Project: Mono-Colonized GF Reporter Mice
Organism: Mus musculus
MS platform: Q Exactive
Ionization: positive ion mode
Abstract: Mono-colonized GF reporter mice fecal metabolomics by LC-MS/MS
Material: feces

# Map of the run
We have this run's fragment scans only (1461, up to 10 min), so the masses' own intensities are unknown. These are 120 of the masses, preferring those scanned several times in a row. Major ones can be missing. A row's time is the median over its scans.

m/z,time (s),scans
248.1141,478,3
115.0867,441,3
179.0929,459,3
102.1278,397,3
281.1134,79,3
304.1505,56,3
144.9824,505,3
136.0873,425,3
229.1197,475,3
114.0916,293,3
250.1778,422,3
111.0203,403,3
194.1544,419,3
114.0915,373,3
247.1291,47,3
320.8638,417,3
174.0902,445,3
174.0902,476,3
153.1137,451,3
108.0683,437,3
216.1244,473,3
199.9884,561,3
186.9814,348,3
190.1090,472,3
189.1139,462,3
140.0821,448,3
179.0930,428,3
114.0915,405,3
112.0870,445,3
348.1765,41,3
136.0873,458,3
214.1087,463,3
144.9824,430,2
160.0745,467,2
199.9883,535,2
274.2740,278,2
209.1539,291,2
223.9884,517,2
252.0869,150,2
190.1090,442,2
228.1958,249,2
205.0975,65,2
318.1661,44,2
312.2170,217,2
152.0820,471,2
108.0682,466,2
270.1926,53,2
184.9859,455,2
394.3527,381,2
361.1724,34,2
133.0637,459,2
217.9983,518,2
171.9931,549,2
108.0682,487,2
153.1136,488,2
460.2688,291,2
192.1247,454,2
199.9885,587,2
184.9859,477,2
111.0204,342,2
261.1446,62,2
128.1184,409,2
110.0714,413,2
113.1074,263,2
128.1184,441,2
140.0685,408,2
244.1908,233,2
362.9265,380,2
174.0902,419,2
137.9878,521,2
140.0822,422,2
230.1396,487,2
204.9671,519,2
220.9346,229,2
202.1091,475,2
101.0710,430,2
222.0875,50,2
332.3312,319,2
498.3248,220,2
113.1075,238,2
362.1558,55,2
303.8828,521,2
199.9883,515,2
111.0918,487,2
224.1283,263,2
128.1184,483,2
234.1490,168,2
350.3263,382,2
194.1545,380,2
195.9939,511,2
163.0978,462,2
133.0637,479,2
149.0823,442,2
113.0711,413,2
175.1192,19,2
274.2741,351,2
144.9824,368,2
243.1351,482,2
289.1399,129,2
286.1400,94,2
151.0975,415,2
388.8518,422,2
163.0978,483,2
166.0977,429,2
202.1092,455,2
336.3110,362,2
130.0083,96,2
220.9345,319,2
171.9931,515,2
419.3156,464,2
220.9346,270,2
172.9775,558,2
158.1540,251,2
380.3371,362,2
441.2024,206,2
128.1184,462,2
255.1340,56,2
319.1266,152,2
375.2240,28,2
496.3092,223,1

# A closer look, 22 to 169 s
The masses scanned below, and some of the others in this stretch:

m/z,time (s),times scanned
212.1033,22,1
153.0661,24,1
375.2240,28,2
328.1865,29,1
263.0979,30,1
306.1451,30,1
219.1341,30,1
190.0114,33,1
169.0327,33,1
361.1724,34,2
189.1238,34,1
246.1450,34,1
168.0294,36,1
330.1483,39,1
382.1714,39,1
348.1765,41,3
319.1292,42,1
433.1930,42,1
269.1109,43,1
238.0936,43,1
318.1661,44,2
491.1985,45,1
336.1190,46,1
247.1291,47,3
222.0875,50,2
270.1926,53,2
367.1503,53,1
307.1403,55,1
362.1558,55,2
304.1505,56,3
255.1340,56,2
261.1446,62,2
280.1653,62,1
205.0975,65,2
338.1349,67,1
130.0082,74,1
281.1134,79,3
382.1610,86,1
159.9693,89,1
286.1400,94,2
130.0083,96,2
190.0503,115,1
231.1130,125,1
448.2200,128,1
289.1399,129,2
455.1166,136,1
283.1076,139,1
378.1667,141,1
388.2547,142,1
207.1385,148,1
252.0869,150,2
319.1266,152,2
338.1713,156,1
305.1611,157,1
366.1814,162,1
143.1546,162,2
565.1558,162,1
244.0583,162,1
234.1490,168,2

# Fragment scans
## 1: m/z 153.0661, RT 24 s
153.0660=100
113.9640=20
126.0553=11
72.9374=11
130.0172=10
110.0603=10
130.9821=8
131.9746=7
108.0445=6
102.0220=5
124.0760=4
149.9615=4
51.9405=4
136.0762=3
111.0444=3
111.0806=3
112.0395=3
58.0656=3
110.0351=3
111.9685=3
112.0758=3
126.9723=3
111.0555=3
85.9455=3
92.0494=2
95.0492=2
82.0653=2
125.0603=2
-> The ion is C7H9N2O2+. May be an in-source fragment.

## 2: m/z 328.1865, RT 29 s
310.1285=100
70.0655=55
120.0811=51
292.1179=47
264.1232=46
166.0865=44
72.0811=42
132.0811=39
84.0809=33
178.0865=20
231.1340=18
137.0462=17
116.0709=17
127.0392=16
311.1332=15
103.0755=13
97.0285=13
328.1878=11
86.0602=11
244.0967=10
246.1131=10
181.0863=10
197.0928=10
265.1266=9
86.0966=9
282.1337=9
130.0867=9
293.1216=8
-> Likely formula C15H25N3O5 ([M+H]+, ion C15H26N3O5+). (p = 0.87).
Assigned peaks: m/z 328.1878 C15H26N3O5+ precursor; m/z 282.1337 C14H20NO5+ (loss of CH6N2); m/z 264.1232 C14H18NO4+; m/z 246.1131 C14H16NO3+; m/z 231.1340 C10H19N2O4+ (loss of C5H7NO); m/z 197.0928 C9H13N2O3+; m/z 181.0863 C10H13O3+; m/z 178.0865 C10H12NO2+; m/z 166.0865 C9H12NO2+; m/z 132.0811 C9H10N+; m/z 130.0867 C6H12NO2+; m/z 127.0392 C6H7O3+; m/z 120.0811 C8H10N+; m/z 116.0709 C5H10NO2+; m/z 103.0755 C5H11O2+; m/z 97.0285 C5H5O2+; m/z 86.0966 C5H12N+; m/z 86.0602 C4H8NO+; m/z 84.0809 C5H10N+; m/z 72.0811 C4H10N+; m/z 70.0655 C4H8N+
Structure candidates for C15H25N3O5 [M+H]+, most likely first: 0.15 CC(C)C(NC(=O)C1CC(O)CN1C(=O)C1CCCN1)C(=O)O (in silico); 0.85 something else

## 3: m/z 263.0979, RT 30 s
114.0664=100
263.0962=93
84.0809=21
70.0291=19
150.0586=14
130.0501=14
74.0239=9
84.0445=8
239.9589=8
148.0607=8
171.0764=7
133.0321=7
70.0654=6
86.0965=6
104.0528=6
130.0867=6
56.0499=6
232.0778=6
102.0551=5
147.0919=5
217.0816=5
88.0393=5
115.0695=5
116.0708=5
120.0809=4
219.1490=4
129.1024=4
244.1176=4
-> Small ions: 148.0607 C5H10NO4+, 130.0501 C5H8NO3+, 114.0664 C4H8N3O+, 102.0551 C4H8NO2+, 84.0809 C5H10N+, 84.0445 C4H6NO+, 74.0239 C2H4NO2+, 70.0654 C4H8N+, 70.0291 C3H4NO+, 56.0499 C3H6N+.

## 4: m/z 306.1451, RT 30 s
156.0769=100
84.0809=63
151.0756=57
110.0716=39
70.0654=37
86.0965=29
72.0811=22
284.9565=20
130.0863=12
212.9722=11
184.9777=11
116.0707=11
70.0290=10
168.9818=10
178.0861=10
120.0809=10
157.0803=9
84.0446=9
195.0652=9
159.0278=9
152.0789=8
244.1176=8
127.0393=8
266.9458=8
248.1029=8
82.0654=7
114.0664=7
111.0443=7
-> Likely formula C15H19N3O4 ([M+H]+, ion C15H20N3O4+). (p = 0.89). Likely class: Carboxylic acids and derivatives.
Assigned peaks: m/z 248.1029 C12H14N3O3+ (loss of C3H6O); m/z 195.0652 C10H11O4+; m/z 178.0861 C10H12NO2+; m/z 156.0769 C6H10N3O2+; m/z 151.0756 C9H11O2+; m/z 130.0863 C6H12NO2+; m/z 127.0393 C6H7O3+; m/z 120.0809 C8H10N+; m/z 116.0707 C5H10NO2+; m/z 114.0664 C4H8N3O+; m/z 111.0443 C6H7O2+; m/z 110.0716 C5H8N3+; m/z 86.0965 C5H12N+; m/z 84.0809 C5H10N+; m/z 84.0446 C4H6NO+; m/z 82.0654 C5H8N+; m/z 72.0811 C4H10N+; m/z 70.0654 C4H8N+; m/z 70.0290 C3H4NO+
Structure candidates for C15H19N3O4 [M+H]+, most likely first: 0.16 COc1cc(C(C)NC(Cc2cnc[nH]2)C(=O)O)ccc1O (in silico); 0.84 something else

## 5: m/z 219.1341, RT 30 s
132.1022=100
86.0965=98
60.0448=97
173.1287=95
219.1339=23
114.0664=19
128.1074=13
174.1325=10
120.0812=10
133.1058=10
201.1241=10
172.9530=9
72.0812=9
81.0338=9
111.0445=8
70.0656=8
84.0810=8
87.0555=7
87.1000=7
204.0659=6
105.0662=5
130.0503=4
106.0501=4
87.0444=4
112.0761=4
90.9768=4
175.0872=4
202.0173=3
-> Serylleucine, C9H18N2O4, [M+H]+, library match (level 2). SMILES CC(C)CC(NC(=O)C(N)CO)C(=O)O Could also be Ser-Ile (CCC(C)C(NC(=O)C(N)CO)C(=O)O). (Organic acids and derivatives / Carboxylic acids and derivatives).
Assigned peaks: m/z 219.1339 C9H19N2O4+ precursor; m/z 201.1241 C9H17N2O3+ (loss of H2O); m/z 173.1287 C8H17N2O2+ (loss of CH2O2); m/z 132.1022 C6H14NO2+ (loss of C3H5NO2); m/z 128.1074 C7H14NO+ (loss of C2H5NO3); m/z 105.0662 C3H9N2O2+; m/z 87.0555 C3H7N2O+; m/z 86.0965 C5H12N+; m/z 84.0810 C5H10N+; m/z 72.0812 C4H10N+; m/z 70.0656 C4H8N+; m/z 60.0448 C2H6NO+

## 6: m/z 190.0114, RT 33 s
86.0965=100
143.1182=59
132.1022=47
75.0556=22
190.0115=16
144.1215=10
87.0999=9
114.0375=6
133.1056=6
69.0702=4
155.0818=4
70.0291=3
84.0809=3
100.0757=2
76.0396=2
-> The ion is C7H5NNaO4+. This ion alone may not settle the call. Some main peaks are unassigned, so the spectrum may be mixed.

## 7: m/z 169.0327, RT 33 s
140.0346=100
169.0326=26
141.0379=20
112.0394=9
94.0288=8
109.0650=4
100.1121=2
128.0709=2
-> [M+H]+ of C7H5NO4; a weak lead is 2,6-Pyridinedicarboxylic acid, O=C(O)c1cccc(C(=O)O)n1 or something close to it. (p = 0.60) Likely class: Pyridines and derivatives. What was isolated is the M+1 isotope of that ion.

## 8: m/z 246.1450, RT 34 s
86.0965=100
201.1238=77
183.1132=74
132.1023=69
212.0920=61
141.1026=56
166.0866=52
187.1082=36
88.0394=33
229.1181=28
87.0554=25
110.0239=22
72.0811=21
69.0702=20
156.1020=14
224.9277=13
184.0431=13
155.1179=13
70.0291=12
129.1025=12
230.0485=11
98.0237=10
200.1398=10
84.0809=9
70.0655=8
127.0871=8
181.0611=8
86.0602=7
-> Likely formula C10H19N3O4 ([M+H]+, ion C10H20N3O4+). (p = 0.97). Likely class: Carboxylic acids and derivatives.
Assigned peaks: m/z 229.1181 C10H17N2O4+ (loss of NH3); m/z 201.1238 C9H17N2O3+ (loss of CH3NO); m/z 200.1398 C9H18N3O2+ (loss of CH2O2); m/z 187.1082 C8H15N2O3+ (loss of C2H5NO); m/z 183.1132 C9H15N2O2+ (loss of CH5NO2); m/z 166.0866 C9H12NO2+; m/z 156.1020 C8H14NO2+ (loss of C2H6N2O2); m/z 155.1179 C8H15N2O+ (loss of C2H5NO3); m/z 141.1026 C7H13N2O+; m/z 132.1023 C6H14NO2+; m/z 129.1025 C6H13N2O+; m/z 127.0871 C6H11N2O+; m/z 110.0239 C5H4NO2+; m/z 98.0237 C4H4NO2+; m/z 88.0394 C3H6NO2+; m/z 87.0554 C3H7N2O+; m/z 86.0965 C5H12N+; m/z 86.0602 C4H8NO+; m/z 84.0809 C5H10N+; m/z 72.0811 C4H10N+; m/z 70.0655 C4H8N+; m/z 70.0291 C3H4NO+; m/z 69.0702 C5H9+
Structure candidates for C10H19N3O4 [M+H]+, most likely first: 0.12 Asn-Leu, CC(C)CC(NC(=O)C(N)CC(N)=O)C(=O)O; 0.04 Asparaginyl-Isoleucine, CCC(C)C(NC(=O)C(N)CC(N)=O)C(=O)O; 0.84 something else

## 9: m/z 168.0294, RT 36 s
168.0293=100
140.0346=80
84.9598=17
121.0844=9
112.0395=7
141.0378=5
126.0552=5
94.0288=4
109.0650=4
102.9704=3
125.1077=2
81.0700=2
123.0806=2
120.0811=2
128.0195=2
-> Likely formula C7H5NO4 ([M+H]+, ion C7H6NO4+). (p = 0.72).
Assigned peaks: m/z 168.0293 C7H6NO4+ precursor; m/z 140.0346 C6H6NO3+ (loss of CO); m/z 112.0395 C5H6NO2+ (loss of C2O2); m/z 94.0288 C5H4NO+ (loss of C2H2O3)
Structure candidates for C7H5NO4 [M+H]+, most likely first: 0.12 2,6-Pyridinedicarboxylic acid, O=C(O)c1cccc(C(=O)O)n1; 0.88 something else

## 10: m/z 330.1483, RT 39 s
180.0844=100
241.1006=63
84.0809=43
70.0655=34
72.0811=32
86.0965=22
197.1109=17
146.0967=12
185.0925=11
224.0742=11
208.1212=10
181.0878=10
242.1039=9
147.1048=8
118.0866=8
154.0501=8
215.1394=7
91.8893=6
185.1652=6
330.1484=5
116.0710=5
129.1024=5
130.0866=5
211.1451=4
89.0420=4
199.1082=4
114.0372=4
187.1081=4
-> Candidate ion formulas, none certain: C14H24N3O4S+, score 0.61. If right, neutral C14H23N3O4S, [M+H]+. Assuming C14H24N3O4S+: assigned product ions: 241.1006 C11H17N2O2S+, 224.0742 C11H14NO2S+, 215.1394 C10H19N2O3+, 211.1451 C11H19N2O2+, 199.1082 C9H15N2O3+, 197.1109 C10H17N2S+, 185.1652 C10H21N2O+, 185.0925 C8H13N2O3+, 180.0844 C10H14NS+, 154.0501 C7H8NO3+, 146.0967 C10H12N+, 130.0866 C6H12NO2+, 129.1024 C6H13N2O+, 118.0866 C5H12NO2+, 116.0710 C5H10NO2+, 114.0372 C5H8NS+, 89.0420 C4H9S+, 86.0965 C5H12N+, 84.0809 C5H10N+, 72.0811 C4H10N+, 70.0655 C4H8N+.

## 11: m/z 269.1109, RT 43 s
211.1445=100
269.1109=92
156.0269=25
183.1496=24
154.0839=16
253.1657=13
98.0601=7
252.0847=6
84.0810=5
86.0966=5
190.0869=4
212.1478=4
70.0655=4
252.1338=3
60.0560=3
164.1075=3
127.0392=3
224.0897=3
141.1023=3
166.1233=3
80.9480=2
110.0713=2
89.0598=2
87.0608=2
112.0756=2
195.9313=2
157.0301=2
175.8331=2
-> Likely formula C10H18N2O5 ([M+Na]+, ion C10H18N2NaO5+). Some main peaks are unassigned, so the spectrum may be mixed.

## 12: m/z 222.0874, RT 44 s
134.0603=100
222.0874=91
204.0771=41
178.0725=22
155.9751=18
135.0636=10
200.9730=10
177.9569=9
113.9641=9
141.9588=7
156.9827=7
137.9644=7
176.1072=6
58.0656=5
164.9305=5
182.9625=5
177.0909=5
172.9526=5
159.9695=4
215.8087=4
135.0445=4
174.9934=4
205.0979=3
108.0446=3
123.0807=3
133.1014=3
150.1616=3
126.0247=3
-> Tentative composition C10H12N3O3+. The call may need more than this one scan. (p = 0.78).
Assigned peaks: m/z 222.0874 C10H12N3O3+ precursor; m/z 204.0771 C10H10N3O2+ (loss of H2O); m/z 134.0603 C8H8NO+ (loss of C2H4N2O2); m/z 58.0656 C3H8N+
Structure candidates for C10H11N3O3 [M+H]+, most likely first: 0.12 phorbatopsin B, NC1=NC(=O)C(C(O)c2ccc(O)cc2)N1; 0.88 something else

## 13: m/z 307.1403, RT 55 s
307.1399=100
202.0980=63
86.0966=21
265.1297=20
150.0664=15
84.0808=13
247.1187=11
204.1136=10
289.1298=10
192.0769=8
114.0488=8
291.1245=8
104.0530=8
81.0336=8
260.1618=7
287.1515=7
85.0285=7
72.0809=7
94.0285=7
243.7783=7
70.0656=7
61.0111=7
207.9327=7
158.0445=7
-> Tentative composition C14H19N4O4+. A better scan would help confirm this. (p = 0.82).
Assigned peaks: m/z 307.1399 C14H19N4O4+ precursor; m/z 289.1298 C14H17N4O3+ (loss of H2O); m/z 265.1297 C12H17N4O3+ (loss of C2H2O); m/z 247.1187 C12H15N4O2+ (loss of C2H4O2); m/z 204.1136 C11H14N3O+; m/z 202.0980 C11H12N3O+; m/z 192.0769 C9H10N3O2+; m/z 158.0445 C6H8NO4+; m/z 150.0664 C7H8N3O+; m/z 94.0285 C5H4NO+; m/z 86.0966 C5H12N+; m/z 85.0285 C4H5O2+; m/z 84.0808 C5H10N+; m/z 81.0336 C5H5O+; m/z 72.0809 C4H10N+; m/z 70.0656 C4H8N+

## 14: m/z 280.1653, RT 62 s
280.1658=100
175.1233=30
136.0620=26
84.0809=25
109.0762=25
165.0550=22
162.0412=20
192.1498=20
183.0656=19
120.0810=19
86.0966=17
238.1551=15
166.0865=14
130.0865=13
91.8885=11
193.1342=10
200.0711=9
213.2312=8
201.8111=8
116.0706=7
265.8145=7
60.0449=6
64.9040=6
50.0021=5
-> Tentative composition C14H22N3O3+. (p = 0.85). Likely class: Carboxylic acids and derivatives.
Assigned peaks: m/z 280.1658 C14H22N3O3+ precursor; m/z 238.1551 C12H20N3O2+ (loss of C2H2O); m/z 193.1342 C11H17N2O+ (loss of C3H5NO2); m/z 192.1498 C11H18N3+ (loss of C3H4O3); m/z 175.1233 C11H15N2+; m/z 166.0865 C9H12NO2+; m/z 165.0550 C9H9O3+; m/z 130.0865 C6H12NO2+; m/z 120.0810 C8H10N+; m/z 116.0706 C5H10NO2+; m/z 109.0762 C6H9N2+; m/z 86.0966 C5H12N+; m/z 84.0809 C5H10N+; m/z 60.0449 C2H6NO+; m/z 50.0021 C3N+

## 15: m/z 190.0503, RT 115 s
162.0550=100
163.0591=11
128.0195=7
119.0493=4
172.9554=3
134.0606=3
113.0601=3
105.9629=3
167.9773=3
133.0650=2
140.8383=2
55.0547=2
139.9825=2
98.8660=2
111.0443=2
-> [M+H]+ of C10H7NO3; best candidate, uncertain: Kynurenic acid, O=C(O)c1cc(=O)c2ccccc2[nH]1. (p = 0.54). Likely class: Quinolines and derivatives.
Assigned peaks: m/z 162.0550 C9H8NO2+ (loss of CO); m/z 119.0493 C8H7O+ (loss of C2HNO2)
Structure candidates for C10H7NO3 [M+H]+, most likely first: 0.54 Kynurenic acid, O=C(O)c1cc(=O)c2ccccc2[nH]1; 0.05 8-hydroxy-2-quinolinecarboxylic acid, O=C(O)c1ccc2cccc(O)c2n1; 0.41 something else

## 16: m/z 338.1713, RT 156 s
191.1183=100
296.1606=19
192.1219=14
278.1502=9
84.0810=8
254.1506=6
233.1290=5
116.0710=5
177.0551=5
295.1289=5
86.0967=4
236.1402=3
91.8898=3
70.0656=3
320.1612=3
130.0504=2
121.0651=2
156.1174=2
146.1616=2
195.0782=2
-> The ion is C16H24N3O5+. A better scan would help confirm this. (p = 0.91).
Assigned peaks: m/z 296.1606 C14H22N3O4+ (loss of C2H2O); m/z 295.1289 C14H19N2O5+ (loss of C2H5N); m/z 278.1502 C14H20N3O3+ (loss of C2H4O2); m/z 254.1506 C12H20N3O3+ (loss of C4H4O2); m/z 233.1290 C13H17N2O2+; m/z 191.1183 C11H15N2O+; m/z 177.0551 C10H9O3+; m/z 116.0710 C5H10NO2+; m/z 84.0810 C5H10N+

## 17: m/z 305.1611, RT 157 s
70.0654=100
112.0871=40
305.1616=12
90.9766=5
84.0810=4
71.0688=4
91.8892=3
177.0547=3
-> Tentative composition C15H21N4O3+. (p = 0.54).
Assigned peaks: m/z 305.1616 C15H21N4O3+ precursor; m/z 112.0871 C5H10N3+; m/z 70.0654 C4H8N+
Structure candidates for C15H20N4O3 [M+H]+, most likely first: 0.13 COc1cc(C=CC(=O)NC2CCCN2C(=N)N)ccc1O (in silico); 0.87 something else

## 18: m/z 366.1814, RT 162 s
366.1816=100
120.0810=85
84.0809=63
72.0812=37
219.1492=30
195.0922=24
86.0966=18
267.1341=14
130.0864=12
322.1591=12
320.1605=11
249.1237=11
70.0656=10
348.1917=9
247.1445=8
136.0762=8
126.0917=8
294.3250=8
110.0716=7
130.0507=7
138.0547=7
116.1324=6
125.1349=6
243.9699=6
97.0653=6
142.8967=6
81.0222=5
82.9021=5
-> Likely formula C21H23N3O3 ([M+H]+, ion C21H24N3O3+). A better scan would help confirm this. (p = 0.79).
Assigned peaks: m/z 366.1816 C21H24N3O3+ precursor; m/z 249.1237 C13H17N2O3+; m/z 247.1445 C14H19N2O2+; m/z 219.1492 C13H19N2O+; m/z 195.0922 C13H11N2+; m/z 138.0547 C7H8NO2+; m/z 136.0762 C8H10NO+; m/z 130.0864 C6H12NO2+; m/z 130.0507 C5H8NO3+; m/z 126.0917 C7H12NO+; m/z 120.0810 C8H10N+; m/z 110.0716 C5H8N3+; m/z 97.0653 C6H9O+; m/z 86.0966 C5H12N+; m/z 84.0809 C5H10N+; m/z 72.0812 C4H10N+; m/z 70.0656 C4H8N+
Structure candidates for C21H23N3O3 [M+H]+, most likely first: 0.14 CC(=O)NC(CCCCNc1c2ccccc2nc2ccccc12)C(=O)O (in silico); 0.86 something else

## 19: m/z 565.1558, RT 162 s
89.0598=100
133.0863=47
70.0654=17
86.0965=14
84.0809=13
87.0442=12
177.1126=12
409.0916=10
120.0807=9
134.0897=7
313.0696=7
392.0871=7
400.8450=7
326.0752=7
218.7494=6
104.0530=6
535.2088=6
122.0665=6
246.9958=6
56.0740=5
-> Small ions: 133.0863 C6H13O3+, 120.0807 C8H10N+, 89.0598 C4H9O2+, 87.0442 C4H7O2+, 86.0965 C5H12N+, 84.0809 C5H10N+, 70.0654 C4H8N+.

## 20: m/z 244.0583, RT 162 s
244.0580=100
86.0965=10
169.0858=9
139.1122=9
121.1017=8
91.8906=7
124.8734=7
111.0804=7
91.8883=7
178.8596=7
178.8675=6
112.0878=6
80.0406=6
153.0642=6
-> The ion is C11H11NNaO4+. This ion alone may not settle the call.

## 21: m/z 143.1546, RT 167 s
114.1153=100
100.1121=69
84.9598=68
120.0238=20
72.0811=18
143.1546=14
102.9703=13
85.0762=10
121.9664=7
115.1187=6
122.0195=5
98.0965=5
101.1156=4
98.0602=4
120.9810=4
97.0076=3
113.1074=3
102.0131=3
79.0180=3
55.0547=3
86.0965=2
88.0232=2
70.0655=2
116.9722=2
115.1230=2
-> Likely formula C8H18N2 ([M+H]+, ion C8H19N2+). (p = 0.74).
Assigned peaks: m/z 143.1546 C8H19N2+ precursor; m/z 100.1121 C6H14N+ (loss of C2H5N); m/z 98.0965 C6H12N+ (loss of C2H7N); m/z 85.0762 C4H9N2+ (loss of C4H10); m/z 72.0811 C4H10N+ (loss of C4H9N)

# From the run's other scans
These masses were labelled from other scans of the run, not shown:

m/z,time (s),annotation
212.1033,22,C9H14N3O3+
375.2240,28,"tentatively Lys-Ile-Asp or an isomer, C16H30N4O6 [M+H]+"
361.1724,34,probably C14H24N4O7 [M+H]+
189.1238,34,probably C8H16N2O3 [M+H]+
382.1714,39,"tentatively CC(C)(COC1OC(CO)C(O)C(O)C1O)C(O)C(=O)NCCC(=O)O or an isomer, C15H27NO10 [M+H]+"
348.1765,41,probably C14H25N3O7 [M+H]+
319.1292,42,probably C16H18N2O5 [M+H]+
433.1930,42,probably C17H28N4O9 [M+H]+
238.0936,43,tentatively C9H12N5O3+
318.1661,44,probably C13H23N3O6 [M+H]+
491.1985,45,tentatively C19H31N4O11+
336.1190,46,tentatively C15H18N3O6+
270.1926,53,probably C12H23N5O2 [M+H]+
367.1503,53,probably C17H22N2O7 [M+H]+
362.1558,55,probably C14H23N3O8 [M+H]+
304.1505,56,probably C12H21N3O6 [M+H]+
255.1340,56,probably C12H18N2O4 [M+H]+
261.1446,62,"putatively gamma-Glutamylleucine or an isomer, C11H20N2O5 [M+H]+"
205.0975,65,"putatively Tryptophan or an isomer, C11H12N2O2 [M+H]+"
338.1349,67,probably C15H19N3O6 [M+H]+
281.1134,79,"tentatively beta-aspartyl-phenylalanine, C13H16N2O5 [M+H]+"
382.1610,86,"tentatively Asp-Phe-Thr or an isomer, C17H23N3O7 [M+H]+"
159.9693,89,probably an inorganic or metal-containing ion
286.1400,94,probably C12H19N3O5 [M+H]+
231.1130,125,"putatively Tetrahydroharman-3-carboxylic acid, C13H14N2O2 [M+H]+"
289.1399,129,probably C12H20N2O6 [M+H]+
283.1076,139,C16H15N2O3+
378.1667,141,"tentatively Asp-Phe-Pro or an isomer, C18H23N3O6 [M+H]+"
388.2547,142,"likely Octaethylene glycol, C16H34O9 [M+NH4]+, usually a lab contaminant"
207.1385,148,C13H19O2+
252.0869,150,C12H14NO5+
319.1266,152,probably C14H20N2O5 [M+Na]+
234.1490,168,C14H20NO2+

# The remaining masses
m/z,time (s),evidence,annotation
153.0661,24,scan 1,probably C7H9N2O2+
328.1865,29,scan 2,probably C15H25N3O5 [M+H]+
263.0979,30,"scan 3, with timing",probably [M+2Na-H]+ of the molecule that gives 219.1341 (putatively Serylleucine or an isomer)
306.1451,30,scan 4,probably C15H19N3O4 [M+H]+
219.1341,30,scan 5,"putatively Serylleucine or an isomer, C9H18N2O4 [M+H]+"
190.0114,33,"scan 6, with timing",probably [M+Na]+ of the molecule that gives 168.0294 (C7H5NO4)
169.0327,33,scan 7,perhaps an isotope peak of C7H6NO4+
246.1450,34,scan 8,probably C10H19N3O4 [M+H]+
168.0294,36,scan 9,probably C7H5NO4 [M+H]+
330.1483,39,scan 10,unassigned
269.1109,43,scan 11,probably C10H18N2O5 [M+Na]+ (the spectrum may be mixed)
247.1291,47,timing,probably [M+H]+ of the molecule that gives 269.1109 (C10H18N2O5)
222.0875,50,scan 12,tentatively C10H12N3O3+
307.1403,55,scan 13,tentatively C14H19N4O4+
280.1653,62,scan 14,tentatively C14H22N3O3+
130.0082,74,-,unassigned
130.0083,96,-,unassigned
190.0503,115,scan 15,"tentatively Kynurenic acid, C10H7NO3 [M+H]+"
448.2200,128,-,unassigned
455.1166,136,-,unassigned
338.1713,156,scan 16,probably C16H24N3O5+
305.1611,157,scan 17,tentatively C15H21N4O3+
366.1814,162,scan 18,probably C21H23N3O3 [M+H]+
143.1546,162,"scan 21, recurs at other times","probably C8H18N2 [M+H]+ (perhaps background, or a peak's tail)"
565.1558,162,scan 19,unassigned
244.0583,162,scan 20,probably C11H11NNaO4+

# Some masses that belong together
- At 30 s, 2 masses probably come from one molecule, putatively Serylleucine or an isomer (C9H18N2O4): 219.1341 [M+H]+ and 263.0979 [M+2Na-H]+.
- At 36 s, 2 masses probably come from one molecule, C7H5NO4: 168.0294 [M+H]+ and 190.0114 [M+Na]+.
- At 43 s, 2 masses probably come from one molecule, C10H18N2O5: 269.1109 [M+Na]+ and 247.1291 [M+H]+.